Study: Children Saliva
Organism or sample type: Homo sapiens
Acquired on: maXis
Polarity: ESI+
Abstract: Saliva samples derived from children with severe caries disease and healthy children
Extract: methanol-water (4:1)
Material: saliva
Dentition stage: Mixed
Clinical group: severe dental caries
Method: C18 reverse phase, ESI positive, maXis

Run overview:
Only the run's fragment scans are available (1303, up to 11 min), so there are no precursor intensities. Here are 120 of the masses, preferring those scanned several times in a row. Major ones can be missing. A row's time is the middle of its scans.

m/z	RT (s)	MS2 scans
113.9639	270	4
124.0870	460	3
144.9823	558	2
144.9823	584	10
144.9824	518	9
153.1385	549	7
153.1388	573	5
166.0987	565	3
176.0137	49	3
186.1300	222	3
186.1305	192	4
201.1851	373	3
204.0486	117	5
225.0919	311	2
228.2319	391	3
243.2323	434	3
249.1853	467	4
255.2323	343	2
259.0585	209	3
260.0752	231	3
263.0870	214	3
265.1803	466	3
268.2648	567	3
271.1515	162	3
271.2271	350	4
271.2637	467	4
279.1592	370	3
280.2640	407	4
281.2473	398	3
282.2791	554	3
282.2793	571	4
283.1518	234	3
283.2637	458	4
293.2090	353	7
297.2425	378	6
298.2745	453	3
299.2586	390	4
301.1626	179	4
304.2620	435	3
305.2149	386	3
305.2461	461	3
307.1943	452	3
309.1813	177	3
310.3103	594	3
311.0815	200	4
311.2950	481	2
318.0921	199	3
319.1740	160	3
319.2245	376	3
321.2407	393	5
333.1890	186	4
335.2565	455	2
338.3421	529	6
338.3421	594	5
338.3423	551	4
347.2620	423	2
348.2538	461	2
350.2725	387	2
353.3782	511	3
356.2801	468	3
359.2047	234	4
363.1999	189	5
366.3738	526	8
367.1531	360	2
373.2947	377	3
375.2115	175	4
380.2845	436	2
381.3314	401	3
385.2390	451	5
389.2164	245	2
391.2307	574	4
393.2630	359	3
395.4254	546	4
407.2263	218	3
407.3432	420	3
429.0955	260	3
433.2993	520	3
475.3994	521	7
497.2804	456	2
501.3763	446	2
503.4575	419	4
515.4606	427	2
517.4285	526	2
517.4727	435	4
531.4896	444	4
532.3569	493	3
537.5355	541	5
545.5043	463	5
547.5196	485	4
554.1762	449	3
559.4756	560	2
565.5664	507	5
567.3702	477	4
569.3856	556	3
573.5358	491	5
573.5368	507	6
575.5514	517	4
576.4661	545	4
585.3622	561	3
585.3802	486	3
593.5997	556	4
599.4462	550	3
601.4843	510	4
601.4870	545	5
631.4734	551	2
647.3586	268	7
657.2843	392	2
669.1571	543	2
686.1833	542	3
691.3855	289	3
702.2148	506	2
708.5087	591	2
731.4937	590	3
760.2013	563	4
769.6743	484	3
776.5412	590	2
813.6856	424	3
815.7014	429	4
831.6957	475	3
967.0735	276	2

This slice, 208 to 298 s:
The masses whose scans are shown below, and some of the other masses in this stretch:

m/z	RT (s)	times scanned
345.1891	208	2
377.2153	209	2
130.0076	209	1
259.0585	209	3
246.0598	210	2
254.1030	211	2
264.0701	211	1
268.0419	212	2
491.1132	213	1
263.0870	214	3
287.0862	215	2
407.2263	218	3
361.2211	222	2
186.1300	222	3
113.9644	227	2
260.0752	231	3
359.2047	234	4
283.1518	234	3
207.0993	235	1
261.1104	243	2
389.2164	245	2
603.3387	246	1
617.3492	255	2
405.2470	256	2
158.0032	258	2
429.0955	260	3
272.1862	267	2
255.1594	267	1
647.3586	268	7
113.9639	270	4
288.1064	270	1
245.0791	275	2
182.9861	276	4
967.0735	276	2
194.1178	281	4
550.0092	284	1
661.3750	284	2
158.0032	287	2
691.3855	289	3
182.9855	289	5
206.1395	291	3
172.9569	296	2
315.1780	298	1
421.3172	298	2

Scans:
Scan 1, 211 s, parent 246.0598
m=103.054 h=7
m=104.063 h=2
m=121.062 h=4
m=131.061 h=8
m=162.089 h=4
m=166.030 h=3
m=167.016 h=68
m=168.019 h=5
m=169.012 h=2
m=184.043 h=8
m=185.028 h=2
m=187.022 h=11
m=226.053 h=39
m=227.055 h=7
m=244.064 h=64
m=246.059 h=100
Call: [M+H]+ of C10H12FNO3S, probably 4-(2-acetamidoethyl)benzenesulfonyl fluoride, CC(=O)NCCc1ccc(S(=O)(=O)F)cc1. Confidence 0.72. Class: Benzene and substituted derivatives.
Peaks:
- m/z 166.030 C8H5FNO2+
- m/z 167.016 C8H7O2S+ (loss of C2H6FNO)
- m/z 187.022 C8H8FO2S+ (*CCc1ccc(S(=O)(=O)F)cc1)
- m/z 226.053 C10H12NO3S+ (loss of HF)
- m/z 246.059 C10H13FNO3S+ (precursor)
Structure candidates for C10H12FNO3S [M+H]+, most likely first:
- 4-(2-acetamidoethyl)benzenesulfonyl fluoride, CC(=O)NCCc1ccc(S(=O)(=O)F)cc1: 72%
- not listed: 28%

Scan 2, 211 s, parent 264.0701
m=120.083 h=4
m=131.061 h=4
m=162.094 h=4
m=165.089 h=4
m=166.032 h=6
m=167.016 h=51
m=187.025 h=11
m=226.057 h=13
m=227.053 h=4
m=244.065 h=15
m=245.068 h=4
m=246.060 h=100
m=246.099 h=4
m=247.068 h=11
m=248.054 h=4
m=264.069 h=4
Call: Best ion formula, uncertain: C10H15FNO4S+. This ion alone may not settle the call. Confidence 0.89.
Peaks:
- m/z 120.083 C5H11FNO+
- m/z 166.032 C8H8NOS+
- m/z 167.016 C8H7O2S+
- m/z 244.065 C10H14NO4S+ (loss of HF)
- m/z 246.060 C10H13FNO3S+ (loss of H2O)
- m/z 247.068 C10H14FNO3S+•
- m/z 264.069 C10H15FNO4S+ (precursor)

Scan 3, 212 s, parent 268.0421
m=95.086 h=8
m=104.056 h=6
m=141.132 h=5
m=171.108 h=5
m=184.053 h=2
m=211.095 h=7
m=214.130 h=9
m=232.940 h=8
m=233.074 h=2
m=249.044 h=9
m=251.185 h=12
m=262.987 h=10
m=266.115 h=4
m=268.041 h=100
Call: Appears at about the same time as scan 1, and together they fit one molecule, C10H12FNO3S, as [M+H]+ there and [M+Na]+ here. The ion is then C10H12FNNaO3S+.

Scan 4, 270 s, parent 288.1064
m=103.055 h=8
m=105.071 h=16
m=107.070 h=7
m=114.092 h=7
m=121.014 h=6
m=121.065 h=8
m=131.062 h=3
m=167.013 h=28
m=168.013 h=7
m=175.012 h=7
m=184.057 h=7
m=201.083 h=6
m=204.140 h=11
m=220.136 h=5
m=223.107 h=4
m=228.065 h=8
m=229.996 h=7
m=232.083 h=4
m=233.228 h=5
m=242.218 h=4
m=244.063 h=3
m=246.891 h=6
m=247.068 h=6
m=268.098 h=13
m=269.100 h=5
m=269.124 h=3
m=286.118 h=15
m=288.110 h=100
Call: Small ions: 114.092 C6H12NO+, 107.070 C4H11O3+, 105.071 C8H9+. No formula scored well. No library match.

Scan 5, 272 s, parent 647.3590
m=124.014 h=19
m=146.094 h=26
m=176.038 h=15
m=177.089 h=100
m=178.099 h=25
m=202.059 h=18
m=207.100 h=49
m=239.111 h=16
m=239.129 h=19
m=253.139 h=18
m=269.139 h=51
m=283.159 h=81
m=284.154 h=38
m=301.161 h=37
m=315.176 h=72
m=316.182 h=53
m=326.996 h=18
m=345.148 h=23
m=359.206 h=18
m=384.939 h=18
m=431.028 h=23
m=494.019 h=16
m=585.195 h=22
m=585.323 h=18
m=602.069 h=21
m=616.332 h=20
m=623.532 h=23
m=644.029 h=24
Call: Best ion formula, uncertain: C40H47N4O4+. Confidence 0.54.
Peaks:
- m/z 124.014 C4H2N3O2+
- m/z 177.089 C9H11N3O+•
- m/z 178.099 C11H14O2+•
- m/z 269.139 C15H17N4O+
- m/z 284.154 C22H20+•
- m/z 315.176 C23H23O+
- m/z 345.148 C23H21O3+
- m/z 359.206 C19H27N4O3+
- m/z 585.323 C38H41N4O2+ (loss of C2H6O2)

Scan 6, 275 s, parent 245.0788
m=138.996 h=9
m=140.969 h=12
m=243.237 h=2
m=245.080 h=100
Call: Best ion formula, uncertain: C12H14NaO4+. This scan alone may not settle the call.

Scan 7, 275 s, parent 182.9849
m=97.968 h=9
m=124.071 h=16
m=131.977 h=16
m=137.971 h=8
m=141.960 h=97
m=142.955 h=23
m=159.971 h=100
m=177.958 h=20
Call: Reads as inorganic or metal-containing ion. Confidence 0.80.

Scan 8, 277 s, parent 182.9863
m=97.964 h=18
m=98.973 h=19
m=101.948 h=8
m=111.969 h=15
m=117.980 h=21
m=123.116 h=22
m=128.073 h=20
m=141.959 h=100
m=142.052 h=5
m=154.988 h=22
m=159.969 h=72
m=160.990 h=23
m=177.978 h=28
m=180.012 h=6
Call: Reads as inorganic or metal-containing ion. This scan alone may not settle the call. Confidence 0.66.

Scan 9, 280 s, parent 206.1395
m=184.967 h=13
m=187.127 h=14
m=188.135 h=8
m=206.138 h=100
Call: Best ion formula, uncertain: C9H20NO4+. This scan alone may not settle the call.

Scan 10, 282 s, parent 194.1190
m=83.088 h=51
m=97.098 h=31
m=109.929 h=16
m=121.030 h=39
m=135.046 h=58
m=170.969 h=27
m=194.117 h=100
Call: Composition C11H16NO2+; not identified further. This scan alone may not settle the call. Some main peaks are unassigned, so the spectrum may be mixed.

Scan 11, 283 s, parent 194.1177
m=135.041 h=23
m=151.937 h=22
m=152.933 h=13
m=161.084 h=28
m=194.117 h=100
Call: Ion C11H16NO2+, likely [M+H]+ of C11H15NO2; structure open.

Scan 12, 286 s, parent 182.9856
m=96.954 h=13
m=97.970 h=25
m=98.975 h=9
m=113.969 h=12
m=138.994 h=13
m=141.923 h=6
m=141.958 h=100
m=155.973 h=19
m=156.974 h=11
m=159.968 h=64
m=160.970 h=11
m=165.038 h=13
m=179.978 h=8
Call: Probably not a sample metabolite as such: iron adduct ion, FeC5H7N2O2+. Confidence 0.70.

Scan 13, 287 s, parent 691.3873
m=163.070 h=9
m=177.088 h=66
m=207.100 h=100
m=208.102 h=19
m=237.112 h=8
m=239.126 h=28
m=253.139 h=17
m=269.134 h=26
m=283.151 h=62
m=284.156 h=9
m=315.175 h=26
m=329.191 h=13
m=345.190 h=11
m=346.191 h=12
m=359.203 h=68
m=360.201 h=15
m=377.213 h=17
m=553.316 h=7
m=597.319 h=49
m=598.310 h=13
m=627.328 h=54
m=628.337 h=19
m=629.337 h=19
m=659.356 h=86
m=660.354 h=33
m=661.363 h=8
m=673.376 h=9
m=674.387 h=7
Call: Ion C42H51N4O5+, likely [M+H]+ of C42H50N4O5; structure open. This scan alone may not settle the call. Confidence 0.73.
Peaks:
- m/z 163.070 C5H11N2O4+
- m/z 177.088 C6H13N2O4+
- m/z 207.100 C10H13N3O2+•
- m/z 239.126 C11H17N3O3+•
- m/z 269.134 C21H17+
- m/z 283.151 C13H21N3O4+•
- m/z 315.175 C23H23O+
- m/z 329.191 C24H25O+
- m/z 345.190 C18H25N4O3+
- m/z 346.191 C22H24N3O+
- m/z 553.316 C34H41N4O3+
- m/z 598.310 C39H40N3O3+
- m/z 627.328 C40H43N4O3+
- m/z 629.337 C41H45N2O4+ (loss of CH6N2O)
- m/z 659.356 C41H47N4O4+ (loss of CH4O)
- m/z 673.376 C42H49N4O4+ (loss of H2O)
Structure candidates for C42H50N4O5 [M+H]+, most likely first:
- CCC12CC3CC4(CN5CCC67C(=C(C(=O)OC)CC8(CCOC48)C56)Nc4ccccc47)CN4c5ccccc5C5(CCN(CC(O)C1O)C25)C34: 21%
- not listed: 79%

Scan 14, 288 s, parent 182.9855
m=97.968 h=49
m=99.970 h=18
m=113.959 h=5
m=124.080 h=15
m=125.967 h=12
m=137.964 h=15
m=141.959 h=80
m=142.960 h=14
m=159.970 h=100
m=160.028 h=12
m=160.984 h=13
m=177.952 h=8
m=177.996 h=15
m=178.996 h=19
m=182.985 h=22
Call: Probably not a sample metabolite as such: iron adduct ion, FeC5H7N2O2+. Confidence 0.70.

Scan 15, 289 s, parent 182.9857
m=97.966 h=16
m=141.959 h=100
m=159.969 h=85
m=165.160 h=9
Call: Probably not a sample metabolite as such: iron adduct ion, FeC5H7N2O2+. Confidence 0.70.

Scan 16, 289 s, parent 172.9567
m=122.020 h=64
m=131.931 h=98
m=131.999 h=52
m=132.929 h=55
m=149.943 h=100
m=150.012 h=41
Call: Reads as inorganic or metal-containing ion. Confidence 0.80.

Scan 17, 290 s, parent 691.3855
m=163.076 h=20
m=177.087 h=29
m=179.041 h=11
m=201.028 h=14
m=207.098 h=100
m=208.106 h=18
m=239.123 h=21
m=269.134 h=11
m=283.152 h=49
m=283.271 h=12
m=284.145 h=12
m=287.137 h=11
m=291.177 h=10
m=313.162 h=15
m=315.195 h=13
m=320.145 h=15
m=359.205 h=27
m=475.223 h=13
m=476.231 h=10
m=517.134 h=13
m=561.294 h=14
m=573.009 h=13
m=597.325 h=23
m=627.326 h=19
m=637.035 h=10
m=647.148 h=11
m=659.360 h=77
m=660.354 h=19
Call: Ion C42H51N4O5+, likely [M+H]+ of C42H50N4O5; structure open. This scan alone may not settle the call. Confidence 0.76.
Peaks:
- m/z 163.076 C10H11O2+
- m/z 177.087 C6H13N2O4+
- m/z 207.098 C7H15N2O5+
- m/z 269.134 C21H17+
- m/z 284.145 C21H18N+
- m/z 287.137 C11H19N4O5+
- m/z 313.162 C14H23N3O5+•
- m/z 315.195 C20H27O3+
- m/z 320.145 C24H18N+
- m/z 475.223 C28H31N2O5+
- m/z 476.231 C31H30N3O2+
- m/z 597.325 C39H41N4O2+
- m/z 659.360 C41H47N4O4+ (loss of CH4O)
Structure candidates for C42H50N4O5 [M+H]+, most likely first:
- CCC12CC3CC4(CN5CCC67C(=C(C(=O)OC)CC8(CCOC48)C56)Nc4ccccc47)CN4c5ccccc5C5(CCN(CC(O)C1O)C25)C34: 21%
- not listed: 79%

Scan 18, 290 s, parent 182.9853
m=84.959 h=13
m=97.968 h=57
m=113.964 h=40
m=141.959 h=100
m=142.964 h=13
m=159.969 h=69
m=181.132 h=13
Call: Reads as inorganic or metal-containing ion. Confidence 0.80.

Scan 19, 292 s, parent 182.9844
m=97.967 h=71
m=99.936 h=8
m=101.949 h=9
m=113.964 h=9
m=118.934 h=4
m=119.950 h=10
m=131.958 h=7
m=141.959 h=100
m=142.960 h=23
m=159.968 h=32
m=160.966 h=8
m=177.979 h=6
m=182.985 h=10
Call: Reads as inorganic or metal-containing ion. Confidence 0.80.

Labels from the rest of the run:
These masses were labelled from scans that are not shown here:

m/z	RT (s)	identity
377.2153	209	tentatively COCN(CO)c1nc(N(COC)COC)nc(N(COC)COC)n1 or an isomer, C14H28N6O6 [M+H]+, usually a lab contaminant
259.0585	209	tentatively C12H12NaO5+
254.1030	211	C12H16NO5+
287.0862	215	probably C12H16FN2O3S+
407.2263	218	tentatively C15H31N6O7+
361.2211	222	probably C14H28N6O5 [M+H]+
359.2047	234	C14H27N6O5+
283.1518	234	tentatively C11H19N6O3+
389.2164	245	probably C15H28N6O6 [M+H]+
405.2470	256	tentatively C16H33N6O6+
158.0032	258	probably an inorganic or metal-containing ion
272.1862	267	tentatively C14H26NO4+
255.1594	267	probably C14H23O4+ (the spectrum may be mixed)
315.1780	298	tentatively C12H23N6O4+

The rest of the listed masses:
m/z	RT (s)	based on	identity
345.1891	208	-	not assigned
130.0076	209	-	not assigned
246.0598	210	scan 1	likely 4-(2-acetamidoethyl)benzenesulfonyl fluoride, C10H12FNO3S [M+H]+
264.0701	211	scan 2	tentatively C10H15FNO4S+
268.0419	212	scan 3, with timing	probably [M+Na]+ of the molecule that gives 246.0598 (likely 4-(2-acetamidoethyl)benzenesulfonyl fluoride)
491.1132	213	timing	probably [2M+H]+ of the molecule that gives 246.0598 (likely 4-(2-acetamidoethyl)benzenesulfonyl fluoride)
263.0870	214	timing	probably [M+NH4]+ of the molecule that gives 246.0598 (likely 4-(2-acetamidoethyl)benzenesulfonyl fluoride)
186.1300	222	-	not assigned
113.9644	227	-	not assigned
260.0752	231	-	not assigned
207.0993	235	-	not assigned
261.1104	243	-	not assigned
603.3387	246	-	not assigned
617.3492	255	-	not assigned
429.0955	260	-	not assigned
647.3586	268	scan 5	tentatively C40H47N4O4+
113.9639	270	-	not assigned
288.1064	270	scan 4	not assigned
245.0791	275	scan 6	tentatively C12H14NaO4+
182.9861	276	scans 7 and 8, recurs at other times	probably an inorganic or metal-containing ion (perhaps background, or a peak's tail)
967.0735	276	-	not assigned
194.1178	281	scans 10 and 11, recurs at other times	probably C11H15NO2 [M+H]+ (perhaps background, or a peak's tail)
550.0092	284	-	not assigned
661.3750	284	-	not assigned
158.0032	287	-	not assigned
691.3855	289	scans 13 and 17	probably C42H50N4O5 [M+H]+
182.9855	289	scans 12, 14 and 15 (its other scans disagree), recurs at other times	probably an iron adduct ion (perhaps background, or a peak's tail)
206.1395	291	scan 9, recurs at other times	tentatively C9H20NO4+ (perhaps background, or a peak's tail)
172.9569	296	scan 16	probably an inorganic or metal-containing ion
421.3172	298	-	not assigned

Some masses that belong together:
- At 210 s, 4 masses probably come from one molecule, likely 4-(2-acetamidoethyl)benzenesulfonyl fluoride (C10H12FNO3S): 246.0598 [M+H]+, 268.0419 [M+Na]+, 263.0870 [M+NH4]+ and 491.1132 [2M+H]+.